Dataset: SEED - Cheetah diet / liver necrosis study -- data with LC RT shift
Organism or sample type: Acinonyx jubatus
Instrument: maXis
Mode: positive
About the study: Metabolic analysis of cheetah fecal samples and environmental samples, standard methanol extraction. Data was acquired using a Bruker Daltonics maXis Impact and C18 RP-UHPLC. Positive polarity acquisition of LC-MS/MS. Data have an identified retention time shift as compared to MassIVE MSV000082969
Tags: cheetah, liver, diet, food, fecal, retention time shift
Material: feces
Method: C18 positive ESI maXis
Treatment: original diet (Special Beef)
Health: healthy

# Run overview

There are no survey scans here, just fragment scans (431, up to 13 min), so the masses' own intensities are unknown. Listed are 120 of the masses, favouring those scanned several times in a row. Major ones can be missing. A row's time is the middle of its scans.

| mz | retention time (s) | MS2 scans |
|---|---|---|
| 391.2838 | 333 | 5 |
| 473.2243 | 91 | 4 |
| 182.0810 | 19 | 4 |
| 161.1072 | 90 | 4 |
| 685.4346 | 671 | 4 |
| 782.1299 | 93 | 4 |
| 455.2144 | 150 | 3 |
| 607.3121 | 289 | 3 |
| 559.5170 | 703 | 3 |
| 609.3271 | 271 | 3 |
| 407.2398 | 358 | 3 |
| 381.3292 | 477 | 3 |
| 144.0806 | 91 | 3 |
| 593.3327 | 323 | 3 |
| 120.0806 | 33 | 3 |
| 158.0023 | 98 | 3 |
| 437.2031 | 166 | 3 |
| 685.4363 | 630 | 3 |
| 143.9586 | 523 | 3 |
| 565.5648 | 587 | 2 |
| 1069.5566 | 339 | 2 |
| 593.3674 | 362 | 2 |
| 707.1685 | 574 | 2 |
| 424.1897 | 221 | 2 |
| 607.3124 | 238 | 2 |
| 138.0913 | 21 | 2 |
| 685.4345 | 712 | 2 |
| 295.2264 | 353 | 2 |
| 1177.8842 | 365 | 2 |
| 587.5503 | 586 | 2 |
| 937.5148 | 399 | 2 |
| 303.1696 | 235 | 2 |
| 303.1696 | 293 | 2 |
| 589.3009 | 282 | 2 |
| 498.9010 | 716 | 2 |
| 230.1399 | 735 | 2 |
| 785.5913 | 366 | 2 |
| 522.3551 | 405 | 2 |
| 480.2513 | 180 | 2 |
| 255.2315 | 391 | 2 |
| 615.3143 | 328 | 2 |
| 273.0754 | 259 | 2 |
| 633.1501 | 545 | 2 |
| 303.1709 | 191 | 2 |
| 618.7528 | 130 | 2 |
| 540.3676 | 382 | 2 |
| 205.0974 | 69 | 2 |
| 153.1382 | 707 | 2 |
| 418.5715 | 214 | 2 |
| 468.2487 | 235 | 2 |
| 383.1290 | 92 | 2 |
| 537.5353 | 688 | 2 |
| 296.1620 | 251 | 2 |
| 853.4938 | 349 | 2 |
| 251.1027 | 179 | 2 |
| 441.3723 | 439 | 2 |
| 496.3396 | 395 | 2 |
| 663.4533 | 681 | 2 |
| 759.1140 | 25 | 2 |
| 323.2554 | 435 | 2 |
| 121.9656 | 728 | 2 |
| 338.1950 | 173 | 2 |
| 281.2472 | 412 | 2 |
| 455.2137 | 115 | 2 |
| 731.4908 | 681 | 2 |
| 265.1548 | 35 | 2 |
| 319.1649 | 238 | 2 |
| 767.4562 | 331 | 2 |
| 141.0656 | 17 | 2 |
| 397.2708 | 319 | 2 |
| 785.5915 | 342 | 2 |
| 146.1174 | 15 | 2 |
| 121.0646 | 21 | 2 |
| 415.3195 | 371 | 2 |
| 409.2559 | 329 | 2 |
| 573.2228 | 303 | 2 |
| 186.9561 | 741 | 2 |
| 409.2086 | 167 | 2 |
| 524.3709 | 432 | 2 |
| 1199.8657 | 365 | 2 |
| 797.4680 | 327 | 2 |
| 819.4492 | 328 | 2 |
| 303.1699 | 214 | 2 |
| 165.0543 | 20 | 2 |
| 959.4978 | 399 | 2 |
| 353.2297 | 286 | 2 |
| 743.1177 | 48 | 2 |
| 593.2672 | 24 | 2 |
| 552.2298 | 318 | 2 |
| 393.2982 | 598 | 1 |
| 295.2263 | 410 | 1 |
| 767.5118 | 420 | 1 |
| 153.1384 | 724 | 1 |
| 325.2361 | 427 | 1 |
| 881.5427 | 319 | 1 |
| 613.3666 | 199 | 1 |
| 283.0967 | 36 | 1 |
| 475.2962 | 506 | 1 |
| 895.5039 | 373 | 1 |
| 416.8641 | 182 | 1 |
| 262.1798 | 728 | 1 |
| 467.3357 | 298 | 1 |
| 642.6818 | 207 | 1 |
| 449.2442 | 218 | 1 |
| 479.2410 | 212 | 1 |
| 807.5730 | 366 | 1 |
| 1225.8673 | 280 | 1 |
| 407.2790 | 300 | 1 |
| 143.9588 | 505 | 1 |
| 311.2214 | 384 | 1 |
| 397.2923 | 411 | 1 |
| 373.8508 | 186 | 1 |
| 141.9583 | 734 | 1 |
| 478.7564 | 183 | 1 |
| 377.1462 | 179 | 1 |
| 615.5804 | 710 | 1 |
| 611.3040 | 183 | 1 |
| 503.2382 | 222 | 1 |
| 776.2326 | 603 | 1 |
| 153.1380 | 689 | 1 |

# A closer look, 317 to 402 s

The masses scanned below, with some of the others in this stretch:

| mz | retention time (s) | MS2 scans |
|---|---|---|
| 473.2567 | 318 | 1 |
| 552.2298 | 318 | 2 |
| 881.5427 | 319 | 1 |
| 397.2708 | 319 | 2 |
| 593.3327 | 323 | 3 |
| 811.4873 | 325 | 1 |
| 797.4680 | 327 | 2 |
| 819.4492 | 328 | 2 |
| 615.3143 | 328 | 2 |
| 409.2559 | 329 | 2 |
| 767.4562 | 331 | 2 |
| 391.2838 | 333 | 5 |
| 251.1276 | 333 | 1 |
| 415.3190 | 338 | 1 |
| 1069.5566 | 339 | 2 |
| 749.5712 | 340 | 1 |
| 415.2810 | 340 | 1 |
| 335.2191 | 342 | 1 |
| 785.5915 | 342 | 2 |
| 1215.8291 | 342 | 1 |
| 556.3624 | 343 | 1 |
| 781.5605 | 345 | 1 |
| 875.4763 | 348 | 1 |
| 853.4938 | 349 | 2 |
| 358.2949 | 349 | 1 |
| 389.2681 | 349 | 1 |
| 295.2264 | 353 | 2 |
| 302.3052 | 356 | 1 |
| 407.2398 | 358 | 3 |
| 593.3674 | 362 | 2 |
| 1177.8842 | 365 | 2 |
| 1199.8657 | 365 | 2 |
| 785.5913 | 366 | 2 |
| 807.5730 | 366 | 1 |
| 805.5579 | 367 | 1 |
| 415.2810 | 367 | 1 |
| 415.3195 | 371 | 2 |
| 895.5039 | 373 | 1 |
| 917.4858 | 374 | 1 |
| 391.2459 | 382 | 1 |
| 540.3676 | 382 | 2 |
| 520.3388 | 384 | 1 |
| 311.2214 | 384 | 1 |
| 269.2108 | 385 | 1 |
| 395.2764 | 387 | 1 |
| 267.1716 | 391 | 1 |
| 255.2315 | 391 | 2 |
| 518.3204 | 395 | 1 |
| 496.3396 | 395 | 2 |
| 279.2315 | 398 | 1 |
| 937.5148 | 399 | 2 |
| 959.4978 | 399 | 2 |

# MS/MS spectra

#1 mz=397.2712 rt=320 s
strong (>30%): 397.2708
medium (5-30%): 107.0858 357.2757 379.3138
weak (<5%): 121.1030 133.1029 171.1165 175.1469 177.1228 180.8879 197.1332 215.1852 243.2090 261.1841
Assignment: Ion formula probably C24H38NaO3+. This scan alone may not settle the call.

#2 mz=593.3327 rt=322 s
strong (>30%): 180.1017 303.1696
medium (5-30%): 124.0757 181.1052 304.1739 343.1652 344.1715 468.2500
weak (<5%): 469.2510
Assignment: Tentatively Urobilinogen, CCC1=C(C)C(Cc2[nH]c(Cc3[nH]c(CC4NC(=O)C(C)=C4CC)c(C)c3CCC(=O)O)c(CCC(=O)O)c2C)NC1=O (C33H44N4O6, [M+H]+). Class: Tetrapyrroles and derivatives.
Possible structures for C33H44N4O6 [M+H]+ (probability): Urobilinogen, CCC1=C(C)C(Cc2[nH]c(Cc3[nH]c(CC4NC(=O)C(C)=C4CC)c(C)c3CCC(=O)O)c(CCC(=O)O)c2C)NC1=O: 0.65 | CCC1=C(C)C(Cc2[nH]c(Cc3[nH]c(CC4NC(=O)C(CC)=C4C)c(C)c3CCC(=O)O)c(CCC(=O)O)c2C)NC1=O: 0.06 | none of these: 0.29
Peaks: 124.0757 C7H10NO+ | 180.1017 C10H14NO2+ | 303.1696 C17H23N2O3+ | 343.1652 C19H23N2O4+ | 344.1715 C19H24N2O4+• | 468.2500 C28H36O6+•

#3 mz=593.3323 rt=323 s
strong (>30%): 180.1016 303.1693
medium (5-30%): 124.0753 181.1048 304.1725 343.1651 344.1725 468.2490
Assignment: Tentatively Urobilinogen, CCC1=C(C)C(Cc2[nH]c(Cc3[nH]c(CC4NC(=O)C(C)=C4CC)c(C)c3CCC(=O)O)c(CCC(=O)O)c2C)NC1=O (C33H44N4O6, [M+H]+). Class: Tetrapyrroles and derivatives.
Possible structures for C33H44N4O6 [M+H]+ (probability): Urobilinogen, CCC1=C(C)C(Cc2[nH]c(Cc3[nH]c(CC4NC(=O)C(C)=C4CC)c(C)c3CCC(=O)O)c(CCC(=O)O)c2C)NC1=O: 0.65 | CCC1=C(C)C(Cc2[nH]c(Cc3[nH]c(CC4NC(=O)C(CC)=C4C)c(C)c3CCC(=O)O)c(CCC(=O)O)c2C)NC1=O: 0.06 | none of these: 0.29
Peaks: 124.0753 C7H10NO+ | 180.1016 C10H14NO2+ | 303.1693 C17H23N2O3+ | 343.1651 C19H23N2O4+ | 468.2490 C26H34N3O5+

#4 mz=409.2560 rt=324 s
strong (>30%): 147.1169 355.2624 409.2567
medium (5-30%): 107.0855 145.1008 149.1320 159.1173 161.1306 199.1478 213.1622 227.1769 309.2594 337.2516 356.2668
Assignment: Fragments with one fitting formula: 149.1320 C11H17+, 147.1169 C11H15+, 145.1008 C11H13+, 107.0855 C8H11+. No confident formula. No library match.

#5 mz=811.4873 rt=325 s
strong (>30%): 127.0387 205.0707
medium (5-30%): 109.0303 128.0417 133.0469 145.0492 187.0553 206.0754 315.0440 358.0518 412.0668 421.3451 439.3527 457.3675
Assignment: Fragments with one fitting formula: 145.0492 C6H9O4+, 127.0387 C6H7O3+. No confident formula. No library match.

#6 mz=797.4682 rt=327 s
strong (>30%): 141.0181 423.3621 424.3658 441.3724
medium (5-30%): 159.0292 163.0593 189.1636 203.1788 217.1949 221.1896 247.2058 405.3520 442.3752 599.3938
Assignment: [M+H]+ of C42H68O14; a weak lead is Soyasaponin III, CC1(C)CC(O)C2(C)CCC3(C)C(=CCC4C5(C)CCC(OC6OC(C(=O)O)C(O)C(O)C6OC6OC(CO)C(O)C(O)C6O)C(C)(CO)C5CCC43C)C2C1 or something close to it. Class: Prenol lipids.
Peaks: 141.0181 C6H5O4+ | 159.0292 C6H7O5+ | 163.0593 C6H11O5+ | 189.1636 C14H21+ | 203.1788 C15H23+ | 217.1949 C16H25+ | 221.1896 C15H25O+ | 247.2058 C17H27O+ | 405.3520 C30H45+ | 423.3621 C30H47O+ | 441.3724 C30H49O2+ | 599.3938 C36H55O7+

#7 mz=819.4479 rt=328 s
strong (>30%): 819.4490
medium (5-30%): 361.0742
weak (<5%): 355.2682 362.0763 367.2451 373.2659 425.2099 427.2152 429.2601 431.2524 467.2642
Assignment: Elutes with scan 6, and the two masses fit one molecule, C42H68O14, as [M+H]+ there and [M+Na]+ here. [M+Na]+ of C42H68O14; a weak lead is Soyasaponin III, CC1(C)CC(O)C2(C)CCC3(C)C(=CCC4C5(C)CCC(OC6OC(C(=O)O)C(O)C(O)C6OC6OC(CO)C(O)C(O)C6O)C(C)(CO)C5CCC43C)C2C1 or something close to it.
Possible structures for C42H68O14 [M+Na]+ (probability): Soyasaponin III, CC1(C)CC(O)C2(C)CCC3(C)C(=CCC4C5(C)CCC(OC6OC(C(=O)O)C(O)C(O)C6OC6OC(CO)C(O)C(O)C6O)C(C)(CO)C5CCC43C)C2C1: 0.42 | CC1(C)CCC2(C(=O)O)CCC3(C)C(CCC4C5(C)CCCC(C)(OC6OC(C(=O)O)C(O)C(O)C6OC6OC(CO)C(O)C(O)C6O)C5CCC43C)C2(C)C1: 0.08 | CC1(C)CC2C3=CCC4C5(C)CCC(OC6OC(C(=O)O)C(O)C(O)C6OC6OC(CO)C(O)C(O)C6O)C(C)(CO)C5CCC4(C)C3(C)CCC2(C)CC1O: 0.06 | none of these: 0.44
Peaks: 367.2451 C19H36NaO5+ | 425.2099 C29H29O3+ | 427.2152 C18H35O11+ | 429.2601 C24H38NaO5+ | 467.2642 C25H39O8+ | 819.4490 C42H68NaO14+ precursor

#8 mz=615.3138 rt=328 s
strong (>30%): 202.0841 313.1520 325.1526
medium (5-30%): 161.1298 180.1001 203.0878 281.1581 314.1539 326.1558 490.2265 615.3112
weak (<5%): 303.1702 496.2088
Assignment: Appears at about the same time as scan 2, and together they fit one molecule, C33H44N4O6, as [M+H]+ there and [M+Na]+ here. [M+Na]+ of C33H44N4O6, probably Urobilinogen, CCC1=C(C)C(Cc2[nH]c(Cc3[nH]c(CC4NC(=O)C(C)=C4CC)c(C)c3CCC(=O)O)c(CCC(=O)O)c2C)NC1=O. Class: Tetrapyrroles and derivatives.
Possible structures for C33H44N4O6 [M+Na]+ (probability): Urobilinogen, CCC1=C(C)C(Cc2[nH]c(Cc3[nH]c(CC4NC(=O)C(C)=C4CC)c(C)c3CCC(=O)O)c(CCC(=O)O)c2C)NC1=O: 0.71 | CCC1=C(C)C(Cc2[nH]c(Cc3[nH]c(CC4NC(=O)C(CC)=C4C)c(C)c3CCC(=O)O)c(CCC(=O)O)c2C)NC1=O: 0.08 | none of these: 0.21
Peaks: 202.0841 C10H13NNaO2+ | 281.1581 C11H22N4NaO3+ | 313.1520 C16H22N2NaO3+ | 496.2088 C29H31NNaO5+ | 615.3112 C33H44N4NaO6+ precursor

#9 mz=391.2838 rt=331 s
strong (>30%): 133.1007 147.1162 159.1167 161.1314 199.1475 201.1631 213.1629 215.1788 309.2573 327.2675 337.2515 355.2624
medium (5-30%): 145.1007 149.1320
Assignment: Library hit: 12-Ketolithocholic acid; C24H38O4; [M+H]+; CC(CCC(=O)O)C1CCC2C3CCC4CC(O)CCC4(C)C3CC(=O)C12C. Class: Steroids and steroid derivatives.
Peaks: 133.1007 C10H13+ | 145.1007 C11H13+ | 147.1162 C11H15+ | 149.1320 C11H17+ | 159.1167 C12H15+ | 161.1314 C12H17+ | 199.1475 C15H19+ | 201.1631 C15H21+ | 213.1629 C16H21+ | 215.1788 C16H23+ | 309.2573 C23H33+ | 327.2675 C23H35O+ (loss of CH2O2 + H2O) | 337.2515 C24H33O+ (loss of 3 H2O) | 355.2624 C24H35O2+ (loss of 2 H2O)

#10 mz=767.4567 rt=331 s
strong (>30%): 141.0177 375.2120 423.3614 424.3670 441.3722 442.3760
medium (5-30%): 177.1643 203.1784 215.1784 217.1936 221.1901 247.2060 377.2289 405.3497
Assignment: [M+H]+ of C41H66O13; probably Soyasaponin IV, CC1(C)CC(O)C2(C)CCC3(C)C(=CCC4C5(C)CCC(OC6OC(C(=O)O)C(O)C(O)C6OC6OCC(O)C(O)C6O)C(C)(CO)C5CCC43C)C2C1 or a near isomer.
Possible structures for C41H66O13 [M+H]+ (probability): Soyasaponin IV, CC1(C)CC(O)C2(C)CCC3(C)C(=CCC4C5(C)CCC(OC6OC(C(=O)O)C(O)C(O)C6OC6OCC(O)C(O)C6O)C(C)(CO)C5CCC43C)C2C1: 0.31 | CC1(C)CC(O)C2(C)CCC3(C)C(=CCC4C5(C)CCC(OC6OC(C(=O)O)C(O)C(O)C6OC6OC(CO)C(O)C6O)C(C)(CO)C5CCC43C)C2C1: 0.05 | none of these: 0.64
Peaks: 141.0177 C6H5O4+ | 177.1643 C13H21+ | 203.1784 C15H23+ | 215.1784 C16H23+ | 217.1936 C16H25+ | 221.1901 C15H25O+ | 405.3497 C30H45+ | 423.3614 C30H47O+ | 441.3722 C30H49O2+

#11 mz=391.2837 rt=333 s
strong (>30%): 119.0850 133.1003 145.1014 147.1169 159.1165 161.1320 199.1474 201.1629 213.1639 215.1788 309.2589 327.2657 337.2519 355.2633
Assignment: Level 2: 12-Ketolithocholic acid | C24H38O4 | [M+H]+ | CC(CCC(=O)O)C1CCC2C3CCC4CC(O)CCC4(C)C3CC(=O)C12C. Belongs to Lipids and lipid-like molecules > Steroids and steroid derivatives.
Peaks: 119.0850 C9H11+ | 133.1003 C10H13+ | 145.1014 C11H13+ | 147.1169 C11H15+ | 159.1165 C12H15+ | 161.1320 C12H17+ | 199.1474 C15H19+ | 201.1629 C15H21+ | 213.1639 C16H21+ | 215.1788 C16H23+ | 337.2519 C24H33O+ (loss of 3 H2O) | 355.2633 C24H35O2+ (loss of 2 H2O)

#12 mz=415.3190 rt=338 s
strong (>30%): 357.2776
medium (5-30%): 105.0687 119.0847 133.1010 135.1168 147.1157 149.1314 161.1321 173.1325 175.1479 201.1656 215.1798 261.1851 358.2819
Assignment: [M+H-2H2O]+ of C27H46O5; a weak lead is CC(CCC(=O)OCCCO)C1CCC2C3CCC4CC(O)CCC4(C)C3CC(O)C12C or something close to it. Class: Steroids and steroid derivatives.
Possible structures (probability): CC(CCC(=O)OCCCO)C1CCC2C3CCC4CC(O)CCC4(C)C3CC(O)C12C as [M+H-2H2O]+: 0.31 | CC(CCC(=O)OCCCO)C1CCC2C3C(O)CC4CC(O)CCC4(C)C3CCC12C as [M+H-2H2O]+: 0.14 | C=CCOC(=O)CCC(C)C1CCC2C3CCC4CC(O)CCC4(C)C3CC(O)C12C as [M+H-H2O]+: 0.07 | COCCOC(=O)CCC(C)C1CCC2C3CCC4CC(O)CCC4(C)C3CC(O)C12C as [M+H-2H2O]+: 0.03 | none of these: 0.45
Peaks: 105.0687 C8H9+ | 119.0847 C9H11+ | 133.1010 C10H13+ | 135.1168 C10H15+ | 147.1157 C11H15+ | 149.1314 C11H17+ | 161.1321 C12H17+ | 173.1325 C13H17+ | 175.1479 C13H19+ | 215.1798 C16H23+ | 261.1851 C17H25O2+ | 357.2776 C24H37O2+ (loss of C3H6O)

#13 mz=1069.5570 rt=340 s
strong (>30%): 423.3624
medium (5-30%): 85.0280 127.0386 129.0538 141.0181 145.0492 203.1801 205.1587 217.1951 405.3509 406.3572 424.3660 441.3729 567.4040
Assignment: [M+H]+ of C54H84O21; probably Soyasaponin bg, CC1=C(O)C(=O)CC(OC2CC(C)(C)CC3C4=CCC5C6(C)CCC(OC7OC(C(=O)O)C(O)C(O)C7OC7OC(CO)C(O)C(O)C7OC7OC(C)C(O)C(O)C7O)C(C)(CO)C6CCC5(C)C4(C)CCC23C)O1 or a near isomer.
Peaks: 85.0280 C4H5O2+ | 127.0386 C6H7O3+ | 129.0538 C6H9O3+ | 141.0181 C6H5O4+ | 145.0492 C6H9O4+ | 205.1587 C14H21O+ | 217.1951 C16H25+ | 405.3509 C30H45+ | 423.3624 C30H47O+ | 441.3729 C30H49O2+

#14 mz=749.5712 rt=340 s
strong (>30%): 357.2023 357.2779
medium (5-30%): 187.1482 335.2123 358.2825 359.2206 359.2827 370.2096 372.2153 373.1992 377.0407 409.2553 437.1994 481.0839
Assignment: Ion formula probably C48H77O6+. This ion alone may not settle the call.
Peaks: 187.1482 C14H19+ | 357.2779 C24H37O2+ | 359.2206 C22H31O4+ | 373.1992 C22H29O5+

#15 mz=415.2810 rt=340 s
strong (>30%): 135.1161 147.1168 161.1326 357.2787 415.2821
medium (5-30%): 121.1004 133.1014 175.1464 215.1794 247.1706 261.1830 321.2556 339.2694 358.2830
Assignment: [M+Na]+ of C24H40O4; probably ChenoDeoxyCholic acid, CC(CCC(=O)O)C1CCC2C3C(O)CC4CC(O)CCC4(C)C3CCC12C or a near isomer. Class: Steroids and steroid derivatives.
Peaks: 121.1004 C9H13+ | 133.1014 C10H13+ | 135.1161 C10H15+ | 147.1168 C11H15+ | 161.1326 C12H17+ | 215.1794 C16H23+ | 357.2787 C24H37O2+ | 415.2821 C24H40NaO4+ precursor

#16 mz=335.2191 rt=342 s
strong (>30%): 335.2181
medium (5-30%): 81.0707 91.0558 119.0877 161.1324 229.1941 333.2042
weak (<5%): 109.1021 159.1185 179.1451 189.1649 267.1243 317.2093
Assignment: Ion formula probably C18H32NaO4+.

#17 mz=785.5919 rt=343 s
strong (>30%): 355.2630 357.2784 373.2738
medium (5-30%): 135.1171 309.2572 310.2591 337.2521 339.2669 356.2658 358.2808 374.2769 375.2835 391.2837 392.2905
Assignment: Appears at about the same time as scan 15, and the two masses fit one molecule, C24H40O4, as [M+Na]+ there and [2M+H]+ here. The ion is then C48H81O8+.
Peaks: 135.1171 C10H15+ | 309.2572 C23H33+ | 337.2521 C24H33O+ | 339.2669 C24H35O+ | 355.2630 C24H35O2+ | 357.2784 C24H37O2+ | 373.2738 C24H37O3+ | 391.2837 C24H39O4+

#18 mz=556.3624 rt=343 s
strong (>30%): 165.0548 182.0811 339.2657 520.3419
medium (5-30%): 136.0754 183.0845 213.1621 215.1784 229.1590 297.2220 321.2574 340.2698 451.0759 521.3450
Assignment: Tyr-DCA, CC(CCC(=O)NC(Cc1ccc(O)cc1)C(=O)O)C1CCC2C3CCC4CC(O)CCC4(C)C3CC(O)C12C or a close isomer (C33H49NO6, [M+H]+). Class: Steroids and steroid derivatives.
Possible structures for C33H49NO6 [M+H]+ (probability): Tyr-DCA, CC(CCC(=O)NC(Cc1ccc(O)cc1)C(=O)O)C1CCC2C3CCC4CC(O)CCC4(C)C3CC(O)C12C: 0.42 | Tyr-CDCA, CC(CCC(=O)NC(Cc1ccc(O)cc1)C(=O)O)C1CCC2C3C(O)CC4CC(O)CCC4(C)C3CCC12C: 0.08 | none of these: 0.50
Peaks: 136.0754 C8H10NO+ | 165.0548 C9H9O3+ | 182.0811 C9H12NO3+ | 215.1784 C16H23+ | 229.1590 C16H21O+ | 321.2574 C24H33+ | 520.3419 C33H46NO4+ (loss of 2 H2O)

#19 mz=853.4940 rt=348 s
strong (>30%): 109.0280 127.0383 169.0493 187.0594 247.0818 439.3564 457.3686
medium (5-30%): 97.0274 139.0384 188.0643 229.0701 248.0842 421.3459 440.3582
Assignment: Likely formula C45H72O15 ([M+H]+, ion C45H73O15+).
Peaks: 97.0274 C5H5O2+ | 109.0280 C6H5O2+ | 127.0383 C6H7O3+ | 139.0384 C7H7O3+ | 169.0493 C8H9O4+ | 187.0594 C8H11O5+ | 229.0701 C10H13O6+ | 421.3459 C30H45O+ | 439.3564 C30H47O2+

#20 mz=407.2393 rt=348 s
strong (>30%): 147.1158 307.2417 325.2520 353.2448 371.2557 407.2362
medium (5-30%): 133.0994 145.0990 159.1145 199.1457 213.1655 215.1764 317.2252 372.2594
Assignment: No confident formula. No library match.

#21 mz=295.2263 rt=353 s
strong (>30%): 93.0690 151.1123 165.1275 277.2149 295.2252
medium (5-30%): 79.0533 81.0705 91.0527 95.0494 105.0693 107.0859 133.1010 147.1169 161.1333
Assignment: Likely formula C18H30O3 ([M+H]+, ion C18H31O3+).
Peaks: 79.0533 C6H7+ | 81.0705 C6H9+ | 93.0690 C7H9+ | 95.0494 C6H7O+ | 105.0693 C8H9+ | 107.0859 C8H11+ | 133.1010 C10H13+ | 147.1169 C11H15+ | 151.1123 C10H15O+ | 165.1275 C11H17O+ | 277.2149 C18H29O2+ (loss of H2O) | 295.2252 C18H31O3+ precursor

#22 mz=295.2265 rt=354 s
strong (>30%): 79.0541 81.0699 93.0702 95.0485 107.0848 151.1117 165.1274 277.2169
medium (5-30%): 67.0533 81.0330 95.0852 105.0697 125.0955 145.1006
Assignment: Likely formula C18H30O3 ([M+H]+, ion C18H31O3+).
Peaks: 67.0533 C5H7+ | 79.0541 C6H7+ | 81.0330 C5H5O+ | 81.0699 C6H9+ | 93.0702 C7H9+ | 95.0485 C6H7O+ | 95.0852 C7H11+ | 105.0697 C8H9+ | 107.0848 C8H11+ | 125.0955 C8H13O+ | 145.1006 C11H13+ | 151.1117 C10H15O+ | 165.1274 C11H17O+

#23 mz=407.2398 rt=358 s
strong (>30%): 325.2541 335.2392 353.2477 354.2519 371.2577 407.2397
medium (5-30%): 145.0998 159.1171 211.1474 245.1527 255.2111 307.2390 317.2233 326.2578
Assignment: Fragments with one fitting formula: 159.1171 C12H15+. No confident formula. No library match.

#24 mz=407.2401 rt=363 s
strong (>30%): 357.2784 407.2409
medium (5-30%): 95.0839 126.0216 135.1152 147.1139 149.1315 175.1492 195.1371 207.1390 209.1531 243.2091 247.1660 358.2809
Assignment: Fragments with one fitting formula: 149.1315 C11H17+. No confident formula. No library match.

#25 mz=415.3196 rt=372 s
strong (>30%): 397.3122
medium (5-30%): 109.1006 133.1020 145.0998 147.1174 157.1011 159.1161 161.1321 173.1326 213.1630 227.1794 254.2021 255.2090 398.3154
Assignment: Composition C27H43O3+; not identified further. Class: Steroids and steroid derivatives.
Peaks: 109.1006 C8H13+ | 147.1174 C11H15+ | 157.1011 C12H13+ | 159.1161 C12H15+ | 161.1321 C12H17+ | 173.1326 C13H17+ | 213.1630 C16H21+ | 227.1794 C17H23+ | 254.2021 C19H26+•

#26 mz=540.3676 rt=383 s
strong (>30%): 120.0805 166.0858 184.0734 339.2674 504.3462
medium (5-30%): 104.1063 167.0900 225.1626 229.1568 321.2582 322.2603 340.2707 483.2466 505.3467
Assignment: Neutral losses: 2 H2O to 504.3462. Fragments with one fitting formula: 120.0805 C8H10N+, 104.1063 C5H14NO+. Possible markers: 120.0805 (phenylalanine immonium). No confident formula. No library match.

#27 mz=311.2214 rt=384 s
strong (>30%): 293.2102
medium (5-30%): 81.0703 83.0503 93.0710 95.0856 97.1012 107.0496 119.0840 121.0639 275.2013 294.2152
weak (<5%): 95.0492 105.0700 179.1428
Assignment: Likely formula C18H30O4 ([M+H]+, ion C18H31O4+).
Peaks: 81.0703 C6H9+ | 95.0492 C6H7O+ | 95.0856 C7H11+ | 97.1012 C7H13+ | 105.0700 C8H9+ | 107.0496 C7H7O+ | 121.0639 C8H9O+ | 293.2102 C18H29O3+ (loss of H2O)

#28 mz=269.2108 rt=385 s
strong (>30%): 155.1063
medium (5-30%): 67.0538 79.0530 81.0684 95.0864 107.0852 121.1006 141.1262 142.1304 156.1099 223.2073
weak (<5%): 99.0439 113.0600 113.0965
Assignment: Ion formula probably C16H29O3+. The call may need more than this one scan.
Peaks: 67.0538 C5H7+ | 79.0530 C6H7+ | 99.0439 C5H7O2+ | 107.0852 C8H11+ | 113.0600 C6H9O2+ | 113.0965 C7H13O+ | 121.1006 C9H13+ | 141.1262 C9H17O+ | 155.1063 C9H15O2+

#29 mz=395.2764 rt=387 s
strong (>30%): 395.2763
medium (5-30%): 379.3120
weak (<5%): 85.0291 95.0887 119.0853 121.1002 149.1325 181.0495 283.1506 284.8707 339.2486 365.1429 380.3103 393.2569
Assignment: Fragments with one fitting formula: 149.1325 C11H17+, 121.1002 C9H13+, 119.0853 C9H11+. No confident formula. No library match.

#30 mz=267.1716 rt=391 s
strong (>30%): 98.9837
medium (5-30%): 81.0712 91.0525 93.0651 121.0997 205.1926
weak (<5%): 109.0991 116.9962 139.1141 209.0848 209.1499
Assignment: Ranked ion formulas (unconfirmed): C12H28O4P+ 0.17. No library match.

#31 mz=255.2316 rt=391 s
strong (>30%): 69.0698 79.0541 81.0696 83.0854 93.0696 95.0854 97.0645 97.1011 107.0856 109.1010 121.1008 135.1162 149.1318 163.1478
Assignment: Composition C16H31O2+; not identified further. Class: Fatty Acyls.
Peaks: 69.0698 C5H9+ | 79.0541 C6H7+ | 81.0696 C6H9+ | 83.0854 C6H11+ | 93.0696 C7H9+ | 95.0854 C7H11+ | 97.0645 C6H9O+ | 97.1011 C7H13+ | 107.0856 C8H11+ | 109.1010 C8H13+ | 121.1008 C9H13+ | 135.1162 C10H15+

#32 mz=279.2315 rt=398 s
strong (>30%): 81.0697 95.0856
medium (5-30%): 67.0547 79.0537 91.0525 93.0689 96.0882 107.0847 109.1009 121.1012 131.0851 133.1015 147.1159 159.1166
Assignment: Composition C18H31O2+; not identified further. Class: Fatty Acyls.
Peaks: 67.0547 C5H7+ | 79.0537 C6H7+ | 81.0697 C6H9+ | 93.0689 C7H9+ | 95.0856 C7H11+ | 107.0847 C8H11+ | 109.1009 C8H13+ | 121.1012 C9H13+ | 131.0851 C10H11+ | 133.1015 C10H13+ | 147.1159 C11H15+

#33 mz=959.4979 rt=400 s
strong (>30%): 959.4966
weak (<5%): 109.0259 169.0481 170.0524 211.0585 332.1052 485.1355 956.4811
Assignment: Likely formula C49H76O17 ([M+Na]+, ion C49H76NaO17+). Class: Prenol lipids. This ion alone may not settle the call.
Peaks: 109.0259 C4H6NaO2+ | 169.0481 C8H9O4+ | 959.4966 C49H76NaO17+ precursor

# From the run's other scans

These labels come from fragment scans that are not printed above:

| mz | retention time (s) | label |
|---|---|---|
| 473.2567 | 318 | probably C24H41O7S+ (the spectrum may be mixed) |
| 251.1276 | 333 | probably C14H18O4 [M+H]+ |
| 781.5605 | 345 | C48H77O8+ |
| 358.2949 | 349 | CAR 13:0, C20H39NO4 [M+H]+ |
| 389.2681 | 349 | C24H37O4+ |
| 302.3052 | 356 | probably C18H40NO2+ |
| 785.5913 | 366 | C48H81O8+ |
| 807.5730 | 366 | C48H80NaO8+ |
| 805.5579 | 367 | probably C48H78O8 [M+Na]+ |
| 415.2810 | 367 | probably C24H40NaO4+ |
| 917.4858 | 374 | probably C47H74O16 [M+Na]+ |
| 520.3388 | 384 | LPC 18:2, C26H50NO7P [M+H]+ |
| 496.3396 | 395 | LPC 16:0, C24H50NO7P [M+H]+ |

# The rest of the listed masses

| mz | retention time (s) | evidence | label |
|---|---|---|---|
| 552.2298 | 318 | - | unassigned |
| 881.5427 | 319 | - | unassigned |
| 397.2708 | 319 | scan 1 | tentatively C24H38NaO3+ |
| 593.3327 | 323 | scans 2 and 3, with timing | probably [M+H]+ of the molecule that gives 615.3143 (likely Urobilinogen) |
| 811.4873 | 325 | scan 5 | unassigned |
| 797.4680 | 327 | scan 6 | tentatively Soyasaponin III or an isomer, C42H68O14 [M+H]+ |
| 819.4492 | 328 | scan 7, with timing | probably [M+Na]+ of the molecule that gives 797.4680 (tentatively Soyasaponin III or an isomer) |
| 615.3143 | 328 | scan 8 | likely Urobilinogen, C33H44N4O6 [M+Na]+ |
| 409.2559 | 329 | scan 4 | unassigned |
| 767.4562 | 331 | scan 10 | likely Soyasaponin IV or an isomer, C41H66O13 [M+H]+ |
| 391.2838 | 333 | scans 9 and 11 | putatively 12-Ketolithocholic acid, C24H38O4 [M+H]+ |
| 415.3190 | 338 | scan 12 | tentatively CC(CCC(=O)OCCCO)C1CCC2C3CCC4CC(O)CCC4(C)C3CC(O)C12C or an isomer, C27H46O5 [M+H-2H2O]+ |
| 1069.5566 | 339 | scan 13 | likely Soyasaponin bg or an isomer, C54H84O21 [M+H]+ |
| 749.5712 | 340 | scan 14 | tentatively C48H77O6+ |
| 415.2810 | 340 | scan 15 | likely ChenoDeoxyCholic acid or an isomer, C24H40O4 [M+Na]+ |
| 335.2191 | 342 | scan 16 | tentatively C18H32NaO4+ |
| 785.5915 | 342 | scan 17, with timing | probably [2M+H]+ of the molecule that gives 415.2810 (likely ChenoDeoxyCholic acid or an isomer) |
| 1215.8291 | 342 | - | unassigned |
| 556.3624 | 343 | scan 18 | Tyr-DCA or an isomer, C33H49NO6 [M+H]+ |
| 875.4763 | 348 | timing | probably [M+Na]+ of the molecule that gives 853.4938 (C45H72O15) |
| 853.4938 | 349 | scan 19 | probably C45H72O15 [M+H]+ |
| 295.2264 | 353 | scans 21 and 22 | probably C18H30O3 [M+H]+ |
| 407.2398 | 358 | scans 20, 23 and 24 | unassigned |
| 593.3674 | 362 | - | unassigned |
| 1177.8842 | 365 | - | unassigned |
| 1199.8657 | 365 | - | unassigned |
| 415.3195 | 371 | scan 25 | C27H43O3+ |
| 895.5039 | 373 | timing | probably [M+H]+ of the molecule that gives 917.4858 (C47H74O16) |
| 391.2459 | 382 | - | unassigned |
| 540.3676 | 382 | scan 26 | unassigned |
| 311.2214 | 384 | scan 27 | probably C18H30O4 [M+H]+ |
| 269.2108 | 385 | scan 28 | tentatively C16H29O3+ |
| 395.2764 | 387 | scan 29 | unassigned |
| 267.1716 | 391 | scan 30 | unassigned |
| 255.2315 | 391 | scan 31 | C16H31O2+ |
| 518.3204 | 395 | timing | probably [M+Na]+ of the molecule that gives 496.3396 (LPC 16:0) |
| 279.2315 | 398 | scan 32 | C18H31O2+ |
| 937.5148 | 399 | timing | probably [M+H]+ of the molecule that gives 959.4978 (C49H76O17) |
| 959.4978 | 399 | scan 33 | probably C49H76O17 [M+Na]+ |

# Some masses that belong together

- At 327 s, 2 masses probably come from one molecule, tentatively Soyasaponin III or an isomer (C42H68O14): 797.4680 [M+H]+ and 819.4492 [M+Na]+.
- At 328 s, 2 masses probably come from one molecule, likely Urobilinogen (C33H44N4O6): 615.3143 [M+Na]+ and 593.3327 [M+H]+.
- At 340 s, 2 masses probably come from one molecule, likely ChenoDeoxyCholic acid or an isomer (C24H40O4): 415.2810 [M+Na]+ and 785.5915 [2M+H]+.
- At 349 s, 2 masses probably come from one molecule, C45H72O15: 853.4938 [M+H]+ and 875.4763 [M+Na]+.
- At 374 s, 2 masses probably come from one molecule, C47H74O16: 917.4858 [M+Na]+ and 895.5039 [M+H]+.
- At 395 s, 2 masses probably come from one molecule, LPC 16:0 (C24H50NO7P): 496.3396 [M+H]+ and 518.3204 [M+Na]+.
- At 399 s, 2 masses probably come from one molecule, C49H76O17: 959.4978 [M+Na]+ and 937.5148 [M+H]+.